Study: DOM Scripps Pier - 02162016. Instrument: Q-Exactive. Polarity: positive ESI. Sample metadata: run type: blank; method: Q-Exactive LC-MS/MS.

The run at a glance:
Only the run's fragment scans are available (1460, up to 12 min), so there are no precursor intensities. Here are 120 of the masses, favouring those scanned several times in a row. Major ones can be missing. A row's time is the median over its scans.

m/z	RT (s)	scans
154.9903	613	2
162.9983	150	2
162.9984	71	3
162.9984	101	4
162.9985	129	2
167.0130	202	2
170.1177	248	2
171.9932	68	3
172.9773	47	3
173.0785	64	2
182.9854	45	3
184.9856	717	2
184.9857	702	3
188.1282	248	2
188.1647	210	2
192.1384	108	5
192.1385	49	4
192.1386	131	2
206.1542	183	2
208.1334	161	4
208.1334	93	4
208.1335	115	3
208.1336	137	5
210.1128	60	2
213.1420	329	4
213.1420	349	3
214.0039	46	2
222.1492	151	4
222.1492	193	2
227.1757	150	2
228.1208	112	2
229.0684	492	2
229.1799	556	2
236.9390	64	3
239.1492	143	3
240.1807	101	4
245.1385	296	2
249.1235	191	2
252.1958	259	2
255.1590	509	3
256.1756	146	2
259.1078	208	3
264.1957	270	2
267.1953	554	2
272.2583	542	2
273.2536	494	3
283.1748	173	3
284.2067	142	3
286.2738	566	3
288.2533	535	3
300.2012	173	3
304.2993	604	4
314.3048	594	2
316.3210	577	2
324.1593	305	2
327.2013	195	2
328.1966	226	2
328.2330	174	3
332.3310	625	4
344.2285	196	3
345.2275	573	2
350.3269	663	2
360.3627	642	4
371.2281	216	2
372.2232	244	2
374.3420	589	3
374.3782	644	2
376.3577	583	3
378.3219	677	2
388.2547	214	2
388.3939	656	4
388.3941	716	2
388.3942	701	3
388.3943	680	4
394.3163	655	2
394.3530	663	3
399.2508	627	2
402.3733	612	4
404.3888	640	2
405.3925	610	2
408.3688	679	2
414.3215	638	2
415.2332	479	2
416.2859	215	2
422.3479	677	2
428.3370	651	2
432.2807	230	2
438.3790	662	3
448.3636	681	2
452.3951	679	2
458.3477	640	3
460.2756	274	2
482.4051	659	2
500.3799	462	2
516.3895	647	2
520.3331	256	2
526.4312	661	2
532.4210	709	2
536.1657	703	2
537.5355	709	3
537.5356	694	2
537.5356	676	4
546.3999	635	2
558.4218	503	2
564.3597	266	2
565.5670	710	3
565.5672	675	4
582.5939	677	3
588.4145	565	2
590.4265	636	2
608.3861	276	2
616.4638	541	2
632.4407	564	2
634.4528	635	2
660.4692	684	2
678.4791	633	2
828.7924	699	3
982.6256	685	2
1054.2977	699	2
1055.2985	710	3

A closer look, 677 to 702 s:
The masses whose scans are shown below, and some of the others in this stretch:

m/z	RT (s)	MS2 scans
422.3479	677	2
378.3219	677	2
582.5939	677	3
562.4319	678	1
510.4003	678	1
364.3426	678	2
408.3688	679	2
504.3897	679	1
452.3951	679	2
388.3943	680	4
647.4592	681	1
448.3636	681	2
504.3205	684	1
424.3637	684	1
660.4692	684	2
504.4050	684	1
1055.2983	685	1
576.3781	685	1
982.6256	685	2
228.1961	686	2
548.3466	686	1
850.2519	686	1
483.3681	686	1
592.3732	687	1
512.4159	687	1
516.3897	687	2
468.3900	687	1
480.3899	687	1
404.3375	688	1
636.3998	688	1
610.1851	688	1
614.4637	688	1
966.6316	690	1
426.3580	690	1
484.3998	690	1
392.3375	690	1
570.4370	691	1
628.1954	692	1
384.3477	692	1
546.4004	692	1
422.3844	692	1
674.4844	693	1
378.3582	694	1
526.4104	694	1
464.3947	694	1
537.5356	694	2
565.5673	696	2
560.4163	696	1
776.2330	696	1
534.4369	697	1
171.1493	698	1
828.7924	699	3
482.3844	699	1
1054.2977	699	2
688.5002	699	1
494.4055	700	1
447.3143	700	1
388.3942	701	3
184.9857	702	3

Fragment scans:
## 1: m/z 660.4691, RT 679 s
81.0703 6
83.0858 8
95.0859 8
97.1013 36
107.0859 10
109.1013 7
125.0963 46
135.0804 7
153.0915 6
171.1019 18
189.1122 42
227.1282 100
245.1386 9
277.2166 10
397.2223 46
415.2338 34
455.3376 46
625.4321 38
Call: Likely formula C35H62O10 ([M+NH4]+, ion C35H66NO10+). Estimated probability 0.95.
Peak assignments: m/z 625.4321 C35H61O9+ (loss of H2O + NH3); m/z 455.3376 C26H47O6+; m/z 415.2338 C21H35O8+; m/z 277.2166 C18H29O2+; m/z 245.1386 C12H21O5+; m/z 227.1282 C12H19O4+; m/z 189.1122 C9H17O4+; m/z 171.1019 C9H15O3+; m/z 153.0915 C9H13O2+; m/z 135.0804 C9H11O+; m/z 125.0963 C8H13O+; m/z 109.1013 C8H13+; m/z 107.0859 C8H11+; m/z 97.1013 C7H13+; m/z 95.0859 C7H11+; m/z 83.0858 C6H11+; m/z 81.0703 C6H9+

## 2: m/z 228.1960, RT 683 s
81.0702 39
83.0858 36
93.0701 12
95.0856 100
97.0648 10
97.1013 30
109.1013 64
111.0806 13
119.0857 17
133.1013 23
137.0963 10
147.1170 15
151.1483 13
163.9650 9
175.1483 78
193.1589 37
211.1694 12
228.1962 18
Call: Composition C13H26NO2+; not identified further. Estimated probability 1.00. Likely class: Fatty Acyls.
Peak assignments: m/z 228.1962 precursor; m/z 211.1694 C13H23O2+ (loss of NH3); m/z 193.1589 C13H21O+ (loss of H2O + NH3); m/z 175.1483 C13H19+ (loss of 2 H2O + NH3); m/z 151.1483 C11H19+ (loss of C2H7NO2); m/z 147.1170 C11H15+; m/z 133.1013 C10H13+; m/z 119.0857 C9H11+; m/z 111.0806 C7H11O+ (loss of C6H15NO); m/z 109.1013 C8H13+ (loss of C5H13NO2); m/z 97.1013 C7H13+ (loss of C6H13NO2); m/z 97.0648 C6H9O+ (loss of C7H17NO); m/z 95.0856 C7H11+ (loss of C6H15NO2); m/z 93.0701 C7H9+; m/z 83.0858 C6H11+ (loss of C7H15NO2); m/z 81.0702 C6H9+ (loss of C7H17NO2)

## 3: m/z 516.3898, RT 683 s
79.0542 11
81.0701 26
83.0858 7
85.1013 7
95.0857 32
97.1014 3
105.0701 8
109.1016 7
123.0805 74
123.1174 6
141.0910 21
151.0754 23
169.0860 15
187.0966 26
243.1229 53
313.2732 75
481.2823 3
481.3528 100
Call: Ion formula probably C28H54NO7+.
Peak assignments: m/z 481.3528 C28H49O6+ (loss of H2O + NH3); m/z 313.2732 C19H37O3+; m/z 243.1229 C12H19O5+; m/z 187.0966 C9H15O4+; m/z 169.0860 C9H13O3+; m/z 151.0754 C9H11O2+; m/z 141.0910 C8H13O2+; m/z 123.1174 C9H15+; m/z 123.0805 C8H11O+; m/z 109.1016 C8H13+; m/z 105.0701 C8H9+; m/z 95.0857 C7H11+; m/z 85.1013 C6H13+; m/z 83.0858 C6H11+; m/z 81.0701 C6H9+; m/z 79.0542 C6H7+

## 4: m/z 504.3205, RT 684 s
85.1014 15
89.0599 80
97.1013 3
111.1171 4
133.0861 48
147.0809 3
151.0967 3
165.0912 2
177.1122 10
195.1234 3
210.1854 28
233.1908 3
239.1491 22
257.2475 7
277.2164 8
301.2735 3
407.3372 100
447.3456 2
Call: Composition C22H50NO9S+; not identified further. Estimated probability 0.98. Likely class: Organic sulfuric acids and derivatives.
Peak assignments: m/z 407.3372 C22H47O6+ (loss of H3NO3S); m/z 277.2164 C18H29O2+; m/z 257.2475 C16H33O2+; m/z 239.1491 C10H23O6+; m/z 210.1854 C13H24NO+; m/z 177.1122 C8H17O4+; m/z 133.0861 C6H13O3+; m/z 89.0599 C4H9O2+; m/z 85.1014 C6H13+

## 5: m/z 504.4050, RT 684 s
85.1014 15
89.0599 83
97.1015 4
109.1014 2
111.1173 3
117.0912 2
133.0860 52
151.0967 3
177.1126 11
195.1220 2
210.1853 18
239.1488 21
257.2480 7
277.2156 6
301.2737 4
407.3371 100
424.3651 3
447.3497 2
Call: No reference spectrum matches. Formula: undetermined. Low-mass fragments fit 133.0860 C6H13O3+, 89.0599 C4H9O2+, 85.1014 C6H13+.

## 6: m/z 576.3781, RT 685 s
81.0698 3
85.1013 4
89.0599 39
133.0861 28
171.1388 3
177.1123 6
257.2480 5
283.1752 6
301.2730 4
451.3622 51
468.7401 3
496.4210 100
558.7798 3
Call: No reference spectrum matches. Formula: undetermined. Losses from the precursor: SO3 to 496.4210. Low-mass fragments fit 133.0861 C6H13O3+, 89.0599 C4H9O2+.

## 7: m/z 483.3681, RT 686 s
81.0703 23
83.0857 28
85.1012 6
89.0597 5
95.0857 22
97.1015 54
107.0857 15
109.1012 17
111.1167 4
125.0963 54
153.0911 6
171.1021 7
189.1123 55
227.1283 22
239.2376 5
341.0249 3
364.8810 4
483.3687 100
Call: Ion formula probably C28H51O6+. Possibly formed in the source. Estimated probability 0.88.
Peak assignments: m/z 483.3687 precursor; m/z 239.2376 C16H31O+; m/z 227.1283 C12H19O4+; m/z 189.1123 C9H17O4+; m/z 171.1021 C9H15O3+; m/z 153.0911 C9H13O2+; m/z 125.0963 C8H13O+; m/z 111.1167 C8H15+; m/z 109.1012 C8H13+; m/z 107.0857 C8H11+; m/z 97.1015 C7H13+; m/z 95.0857 C7H11+; m/z 85.1012 C6H13+; m/z 83.0857 C6H11+; m/z 81.0703 C6H9+

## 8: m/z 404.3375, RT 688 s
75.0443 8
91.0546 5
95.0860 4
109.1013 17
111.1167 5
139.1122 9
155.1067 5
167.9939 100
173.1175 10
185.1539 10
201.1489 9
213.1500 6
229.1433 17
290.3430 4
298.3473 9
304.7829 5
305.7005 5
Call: Ion formula probably C22H46NO5+.

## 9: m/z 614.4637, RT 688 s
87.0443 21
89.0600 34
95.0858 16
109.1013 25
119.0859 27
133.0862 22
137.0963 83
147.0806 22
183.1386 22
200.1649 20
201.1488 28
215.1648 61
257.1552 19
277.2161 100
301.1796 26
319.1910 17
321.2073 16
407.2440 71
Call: Composition C34H64NO8+; not identified further. Estimated probability 0.96.
Peak assignments: m/z 321.2073 C19H29O4+; m/z 319.1910 C19H27O4+; m/z 301.1796 C19H25O3+; m/z 277.2161 C18H29O2+; m/z 257.1552 C17H21O2+; m/z 215.1648 C12H23O3+; m/z 201.1488 C11H21O3+; m/z 200.1649 C11H22NO2+; m/z 183.1386 C11H19O2+; m/z 147.0806 C10H11O+; m/z 137.0963 C9H13O+; m/z 119.0859 C9H11+; m/z 109.1013 C8H13+; m/z 95.0858 C7H11+; m/z 87.0443 C4H7O2+

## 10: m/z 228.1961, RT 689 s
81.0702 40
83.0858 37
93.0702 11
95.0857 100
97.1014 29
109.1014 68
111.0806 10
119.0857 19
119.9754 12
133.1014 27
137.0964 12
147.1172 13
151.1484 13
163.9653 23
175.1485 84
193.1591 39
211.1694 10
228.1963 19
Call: Composition C13H26NO2+; not identified further. Estimated probability 1.00.
Peak assignments: m/z 228.1963 precursor; m/z 211.1694 C13H23O2+ (loss of NH3); m/z 193.1591 C13H21O+ (loss of H2O + NH3); m/z 175.1485 C13H19+ (loss of 2 H2O + NH3); m/z 151.1484 C11H19+ (loss of C2H7NO2); m/z 147.1172 C11H15+; m/z 133.1014 C10H13+; m/z 119.0857 C9H11+; m/z 111.0806 C7H11O+ (loss of C6H15NO); m/z 109.1014 C8H13+ (loss of C5H13NO2); m/z 97.1014 C7H13+ (loss of C6H13NO2); m/z 95.0857 C7H11+ (loss of C6H15NO2); m/z 93.0702 C7H9+; m/z 83.0858 C6H11+ (loss of C7H15NO2); m/z 81.0702 C6H9+ (loss of C7H17NO2)

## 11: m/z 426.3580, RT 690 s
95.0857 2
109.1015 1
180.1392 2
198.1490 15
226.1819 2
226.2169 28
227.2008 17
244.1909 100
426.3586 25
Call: Composition C25H48NO4+; not identified further. Estimated probability 0.91.
Peak assignments: m/z 426.3586 precursor; m/z 244.1909 C13H26NO3+ (loss of C12H22O); m/z 227.2008 C14H27O2+ (loss of C11H21NO2); m/z 226.2169 C14H28NO+; m/z 198.1490 C11H20NO2+

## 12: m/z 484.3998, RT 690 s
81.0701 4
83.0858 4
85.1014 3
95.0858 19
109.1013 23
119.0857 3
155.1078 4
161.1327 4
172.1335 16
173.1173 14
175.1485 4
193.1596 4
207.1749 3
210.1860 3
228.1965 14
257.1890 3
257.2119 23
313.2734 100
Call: Ion formula probably C28H54NO5+. Estimated probability 0.63.
Peak assignments: m/z 313.2734 C19H37O3+ (loss of C9H17NO2); m/z 257.2119 C15H29O3+; m/z 228.1965 C13H26NO2+; m/z 193.1596 C13H21O+; m/z 173.1173 C9H17O3+; m/z 172.1335 C9H18NO2+; m/z 109.1013 C8H13+; m/z 95.0858 C7H11+; m/z 83.0858 C6H11+; m/z 81.0701 C6H9+

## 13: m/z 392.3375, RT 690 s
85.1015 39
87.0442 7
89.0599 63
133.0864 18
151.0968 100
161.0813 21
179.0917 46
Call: Ion formula probably C21H46NO5+. Estimated probability 0.67.
Peak assignments: m/z 179.0917 C7H15O5+; m/z 161.0813 C7H13O4+; m/z 151.0968 C6H15O4+; m/z 87.0442 C4H7O2+; m/z 85.1015 C6H13+

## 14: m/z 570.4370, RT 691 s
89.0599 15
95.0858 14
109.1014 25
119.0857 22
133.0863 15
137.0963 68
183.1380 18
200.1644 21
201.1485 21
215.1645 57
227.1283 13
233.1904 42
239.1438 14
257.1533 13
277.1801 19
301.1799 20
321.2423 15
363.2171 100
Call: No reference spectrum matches. Formula candidates: C32H60NO7+ 0.68. Under C32H60NO7+: fragments: 321.2423 C20H33O3+, 301.1799 C19H25O3+, 277.1801 C17H25O3+, 257.1533 C17H21O2+, 239.1438 C17H19O+, 233.1904 C16H25O+, 227.1283 C12H19O4+, 215.1645 C12H23O3+, 201.1485 C11H21O3+, 200.1644 C11H22NO2+, 183.1380 C11H19O2+, 137.0963 C9H13O+, 119.0857 C9H11+, 109.1014 C8H13+, 95.0858 C7H11+.

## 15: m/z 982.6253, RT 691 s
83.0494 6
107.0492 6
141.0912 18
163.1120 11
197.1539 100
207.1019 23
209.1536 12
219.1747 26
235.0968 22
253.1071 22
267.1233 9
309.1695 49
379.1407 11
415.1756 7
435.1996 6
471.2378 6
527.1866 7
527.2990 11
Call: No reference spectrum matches. Formula: undetermined. Low-mass fragments fit 163.1120 C11H15O+, 141.0912 C8H13O2+, 107.0492 C7H7O+, 83.0494 C5H7O+.

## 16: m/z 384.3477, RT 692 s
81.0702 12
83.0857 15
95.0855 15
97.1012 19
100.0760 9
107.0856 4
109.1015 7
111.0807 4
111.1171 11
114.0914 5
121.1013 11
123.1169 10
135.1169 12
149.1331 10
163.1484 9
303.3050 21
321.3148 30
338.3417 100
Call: Likely formula C23H45NO3 ([M+H]+, ion C23H46NO3+). Estimated probability 0.97.
Peak assignments: m/z 338.3417 C22H44NO+ (loss of CH2O2); m/z 321.3148 C22H41O+ (loss of CH5NO2); m/z 303.3050 C22H39+; m/z 163.1484 C12H19+; m/z 149.1331 C11H17+; m/z 135.1169 C10H15+; m/z 123.1169 C9H15+; m/z 121.1013 C9H13+; m/z 114.0914 C6H12NO+; m/z 111.1171 C8H15+; m/z 109.1015 C8H13+; m/z 107.0856 C8H11+; m/z 100.0760 C5H10NO+; m/z 97.1012 C7H13+; m/z 95.0855 C7H11+; m/z 83.0857 C6H11+; m/z 81.0702 C6H9+
Chance of each structure for C23H45NO3 [M+H]+: 14% 23-amino-23-oxotricosanoic acid, NC(=O)CCCCCCCCCCCCCCCCCCCCCC(=O)O; 86% something else

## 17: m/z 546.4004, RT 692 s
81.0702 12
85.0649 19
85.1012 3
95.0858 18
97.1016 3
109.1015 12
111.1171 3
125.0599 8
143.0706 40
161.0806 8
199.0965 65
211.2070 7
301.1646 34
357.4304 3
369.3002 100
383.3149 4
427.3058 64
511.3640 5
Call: Ion formula probably C29H56NO8+.
Peak assignments: m/z 511.3640 C29H51O7+ (loss of H2O + NH3); m/z 427.3058 C24H43O6+ (loss of C5H13NO2); m/z 369.3002 C22H41O4+ (loss of C7H15NO4); m/z 301.1646 C15H25O6+; m/z 199.0965 C10H15O4+; m/z 161.0806 C7H13O4+; m/z 143.0706 C7H11O3+; m/z 125.0599 C7H9O2+; m/z 109.1015 C8H13+; m/z 95.0858 C7H11+; m/z 85.0649 C5H9O+; m/z 81.0702 C6H9+

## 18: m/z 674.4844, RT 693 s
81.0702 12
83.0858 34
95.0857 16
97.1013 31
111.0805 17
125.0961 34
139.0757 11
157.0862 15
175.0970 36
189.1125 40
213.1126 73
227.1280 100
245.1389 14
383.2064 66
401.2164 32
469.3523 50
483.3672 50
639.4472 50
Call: Ion formula probably C36H68NO10+.
Peak assignments: m/z 639.4472 C36H63O9+ (loss of H2O + NH3); m/z 483.3672 C28H51O6+ (loss of C8H17NO4); m/z 469.3523 C27H49O6+; m/z 401.2164 C20H33O8+; m/z 245.1389 C12H21O5+; m/z 227.1280 C12H19O4+; m/z 213.1126 C11H17O4+; m/z 189.1125 C9H17O4+; m/z 175.0970 C8H15O4+; m/z 157.0862 C8H13O3+; m/z 139.0757 C8H11O2+; m/z 125.0961 C8H13O+; m/z 111.0805 C7H11O+; m/z 97.1013 C7H13+; m/z 95.0857 C7H11+; m/z 83.0858 C6H11+; m/z 81.0702 C6H9+

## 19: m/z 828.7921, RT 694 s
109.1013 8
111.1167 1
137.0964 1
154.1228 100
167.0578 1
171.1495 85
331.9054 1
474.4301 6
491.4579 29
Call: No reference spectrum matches. Formula: undetermined. Low-mass fragments fit 171.1495 C9H19N2O+, 154.1228 C9H16NO+, 109.1013 C8H13+.

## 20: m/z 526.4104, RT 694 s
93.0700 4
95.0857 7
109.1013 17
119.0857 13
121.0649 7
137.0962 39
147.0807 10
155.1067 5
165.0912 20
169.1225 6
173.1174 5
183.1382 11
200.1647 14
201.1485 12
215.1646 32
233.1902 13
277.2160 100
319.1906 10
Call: Ion formula probably C30H56NO6+. Estimated probability 0.66.
Peak assignments: m/z 277.2160 C18H29O2+; m/z 233.1902 C16H25O+; m/z 215.1646 C12H23O3+; m/z 201.1485 C11H21O3+; m/z 200.1647 C11H22NO2+; m/z 183.1382 C11H19O2+; m/z 173.1174 C9H17O3+; m/z 169.1225 C10H17O2+; m/z 165.0912 C10H13O2+; m/z 155.1067 C9H15O2+; m/z 147.0807 C10H11O+; m/z 137.0962 C9H13O+; m/z 121.0649 C8H9O+; m/z 119.0857 C9H11+; m/z 109.1013 C8H13+; m/z 95.0857 C7H11+; m/z 93.0700 C7H9+

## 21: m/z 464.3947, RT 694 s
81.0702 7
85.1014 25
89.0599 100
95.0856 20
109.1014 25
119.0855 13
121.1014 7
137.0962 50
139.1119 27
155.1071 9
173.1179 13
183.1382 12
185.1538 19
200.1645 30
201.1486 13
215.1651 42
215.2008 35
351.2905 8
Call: Composition C25H54NO6+; not identified further. Estimated probability 0.94.
Peak assignments: m/z 351.2905 C22H39O3+; m/z 215.2008 C13H27O2+; m/z 215.1651 C12H23O3+; m/z 201.1486 C11H21O3+; m/z 200.1645 C11H22NO2+; m/z 185.1538 C11H21O2+; m/z 183.1382 C11H19O2+; m/z 173.1179 C9H17O3+; m/z 155.1071 C9H15O2+; m/z 139.1119 C9H15O+; m/z 137.0962 C9H13O+; m/z 121.1014 C9H13+; m/z 119.0855 C9H11+; m/z 109.1014 C8H13+; m/z 95.0856 C7H11+; m/z 85.1014 C6H13+; m/z 81.0702 C6H9+

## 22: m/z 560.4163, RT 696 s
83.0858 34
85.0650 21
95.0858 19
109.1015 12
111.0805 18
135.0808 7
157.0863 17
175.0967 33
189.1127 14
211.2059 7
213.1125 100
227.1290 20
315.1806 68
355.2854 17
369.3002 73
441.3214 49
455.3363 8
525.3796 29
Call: Ion formula probably C30H58NO8+.
Peak assignments: m/z 525.3796 C30H53O7+ (loss of H2O + NH3); m/z 455.3363 C26H47O6+ (loss of C4H11NO2); m/z 441.3214 C25H45O6+ (loss of C5H13NO2); m/z 369.3002 C22H41O4+ (loss of C8H17NO4); m/z 355.2854 C21H39O4+; m/z 315.1806 C16H27O6+; m/z 227.1290 C12H19O4+; m/z 213.1125 C11H17O4+; m/z 211.2059 C14H27O+; m/z 189.1127 C9H17O4+; m/z 175.0967 C8H15O4+; m/z 157.0863 C8H13O3+; m/z 135.0808 C9H11O+; m/z 111.0805 C7H11O+; m/z 109.1015 C8H13+; m/z 95.0858 C7H11+; m/z 85.0650 C5H9O+; m/z 83.0858 C6H11+

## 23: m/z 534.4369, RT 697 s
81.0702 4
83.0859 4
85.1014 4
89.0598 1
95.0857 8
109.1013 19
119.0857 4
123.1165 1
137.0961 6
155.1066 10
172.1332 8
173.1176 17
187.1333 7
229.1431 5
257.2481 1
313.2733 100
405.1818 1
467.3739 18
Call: Ion formula probably C29H60NO7+.
Peak assignments: m/z 467.3739 C28H51O5+; m/z 313.2733 C19H37O3+; m/z 229.1431 C12H21O4+; m/z 187.1333 C10H19O3+; m/z 173.1176 C9H17O3+; m/z 172.1332 C9H18NO2+; m/z 155.1066 C9H15O2+; m/z 137.0961 C9H13O+; m/z 109.1013 C8H13+; m/z 95.0857 C7H11+; m/z 83.0859 C6H11+; m/z 81.0702 C6H9+

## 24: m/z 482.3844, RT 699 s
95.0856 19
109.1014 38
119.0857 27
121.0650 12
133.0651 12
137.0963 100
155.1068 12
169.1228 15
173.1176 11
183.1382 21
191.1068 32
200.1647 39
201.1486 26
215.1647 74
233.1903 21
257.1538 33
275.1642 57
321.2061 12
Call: Ion formula probably C28H52NO5+. Estimated probability 0.88.
Peak assignments: m/z 257.1538 C17H21O2+; m/z 233.1903 C16H25O+; m/z 215.1647 C12H23O3+; m/z 201.1486 C11H21O3+; m/z 200.1647 C11H22NO2+; m/z 191.1068 C12H15O2+; m/z 183.1382 C11H19O2+; m/z 173.1176 C9H17O3+; m/z 169.1228 C10H17O2+; m/z 155.1068 C9H15O2+; m/z 137.0963 C9H13O+; m/z 133.0651 C9H9O+; m/z 121.0650 C8H9O+; m/z 119.0857 C9H11+; m/z 109.1014 C8H13+; m/z 95.0856 C7H11+

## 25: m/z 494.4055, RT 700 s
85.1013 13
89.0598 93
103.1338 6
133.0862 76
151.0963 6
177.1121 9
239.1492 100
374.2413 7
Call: Composition C26H56NO7+; not identified further. Estimated probability 1.00.
Peak assignments: m/z 239.1492 C10H23O6+; m/z 151.0963 C6H15O4+; m/z 85.1013 C6H13+

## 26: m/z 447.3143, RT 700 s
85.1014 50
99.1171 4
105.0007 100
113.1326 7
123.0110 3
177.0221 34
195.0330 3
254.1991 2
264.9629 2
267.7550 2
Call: Likely formula C24H46O5S ([M+H]+, ion C24H47O5S+). Estimated probability 0.98.
Peak assignments: m/z 177.0221 C6H9O4S+; m/z 113.1326 C8H17+; m/z 105.0007 C3H5O2S+; m/z 99.1171 C7H15+; m/z 85.1014 C6H13+

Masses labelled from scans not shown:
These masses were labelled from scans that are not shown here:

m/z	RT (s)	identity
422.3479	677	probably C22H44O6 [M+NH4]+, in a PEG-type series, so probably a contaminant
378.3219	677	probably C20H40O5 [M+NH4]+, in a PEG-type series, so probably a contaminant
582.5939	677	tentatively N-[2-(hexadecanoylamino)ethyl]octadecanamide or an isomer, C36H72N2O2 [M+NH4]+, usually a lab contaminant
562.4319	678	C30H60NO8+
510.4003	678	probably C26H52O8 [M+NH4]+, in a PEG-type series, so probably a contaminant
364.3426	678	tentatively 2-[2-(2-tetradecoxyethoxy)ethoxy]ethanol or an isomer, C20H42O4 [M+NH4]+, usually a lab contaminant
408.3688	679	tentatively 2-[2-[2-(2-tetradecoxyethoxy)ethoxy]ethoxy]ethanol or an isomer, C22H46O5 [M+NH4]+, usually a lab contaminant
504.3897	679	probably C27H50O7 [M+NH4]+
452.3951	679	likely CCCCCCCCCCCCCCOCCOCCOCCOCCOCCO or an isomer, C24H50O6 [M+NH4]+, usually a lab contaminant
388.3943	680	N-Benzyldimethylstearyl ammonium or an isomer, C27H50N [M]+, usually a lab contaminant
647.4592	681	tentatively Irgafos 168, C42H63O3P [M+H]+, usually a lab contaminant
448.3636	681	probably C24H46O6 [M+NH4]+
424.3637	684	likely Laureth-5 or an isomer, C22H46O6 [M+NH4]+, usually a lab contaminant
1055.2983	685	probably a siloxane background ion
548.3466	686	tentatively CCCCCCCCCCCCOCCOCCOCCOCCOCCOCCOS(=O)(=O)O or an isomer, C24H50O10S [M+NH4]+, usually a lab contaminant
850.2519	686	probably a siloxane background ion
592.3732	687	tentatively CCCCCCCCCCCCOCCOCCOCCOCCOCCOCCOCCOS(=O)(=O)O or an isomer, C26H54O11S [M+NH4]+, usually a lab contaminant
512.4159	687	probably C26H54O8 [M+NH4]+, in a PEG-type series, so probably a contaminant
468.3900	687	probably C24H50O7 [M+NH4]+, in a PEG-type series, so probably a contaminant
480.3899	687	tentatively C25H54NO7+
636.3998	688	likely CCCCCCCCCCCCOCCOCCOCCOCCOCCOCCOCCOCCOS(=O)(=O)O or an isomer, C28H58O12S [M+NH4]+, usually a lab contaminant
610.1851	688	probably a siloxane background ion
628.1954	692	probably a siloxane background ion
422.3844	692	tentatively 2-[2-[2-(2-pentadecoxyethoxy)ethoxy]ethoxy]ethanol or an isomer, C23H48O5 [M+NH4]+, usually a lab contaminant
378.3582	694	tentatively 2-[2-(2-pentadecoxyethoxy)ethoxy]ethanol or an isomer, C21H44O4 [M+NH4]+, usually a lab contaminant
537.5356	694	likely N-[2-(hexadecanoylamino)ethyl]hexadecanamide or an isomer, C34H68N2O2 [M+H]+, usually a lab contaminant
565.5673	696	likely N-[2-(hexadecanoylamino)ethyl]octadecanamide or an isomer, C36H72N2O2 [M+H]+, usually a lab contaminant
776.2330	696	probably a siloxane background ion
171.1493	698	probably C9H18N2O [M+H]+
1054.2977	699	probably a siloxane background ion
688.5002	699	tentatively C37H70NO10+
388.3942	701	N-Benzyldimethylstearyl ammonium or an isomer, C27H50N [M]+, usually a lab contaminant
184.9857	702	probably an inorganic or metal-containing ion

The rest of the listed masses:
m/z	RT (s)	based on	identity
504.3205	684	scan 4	C22H50NO9S+, in a PEG-type series, so probably a contaminant
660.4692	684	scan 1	probably C35H62O10 [M+NH4]+
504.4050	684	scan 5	unknown
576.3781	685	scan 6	unknown
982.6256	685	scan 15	unknown
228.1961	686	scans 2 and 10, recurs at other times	C13H26NO2+ (perhaps background, or a peak's tail)
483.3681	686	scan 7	tentatively C28H51O6+
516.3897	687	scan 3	tentatively C28H54NO7+
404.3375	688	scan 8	tentatively C22H46NO5+
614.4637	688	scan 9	C34H64NO8+
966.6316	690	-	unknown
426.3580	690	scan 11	C25H48NO4+
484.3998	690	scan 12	tentatively C28H54NO5+
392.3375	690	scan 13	tentatively C21H46NO5+
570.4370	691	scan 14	unknown
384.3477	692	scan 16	probably C23H45NO3 [M+H]+
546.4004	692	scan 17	tentatively C29H56NO8+
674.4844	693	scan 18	tentatively C36H68NO10+
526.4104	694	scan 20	tentatively C30H56NO6+
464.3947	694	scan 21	C25H54NO6+
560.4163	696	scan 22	tentatively C30H58NO8+
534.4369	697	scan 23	tentatively C29H60NO7+
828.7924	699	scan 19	unknown
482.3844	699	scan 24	tentatively C28H52NO5+
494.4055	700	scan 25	C26H56NO7+
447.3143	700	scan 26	probably C24H46O5S [M+H]+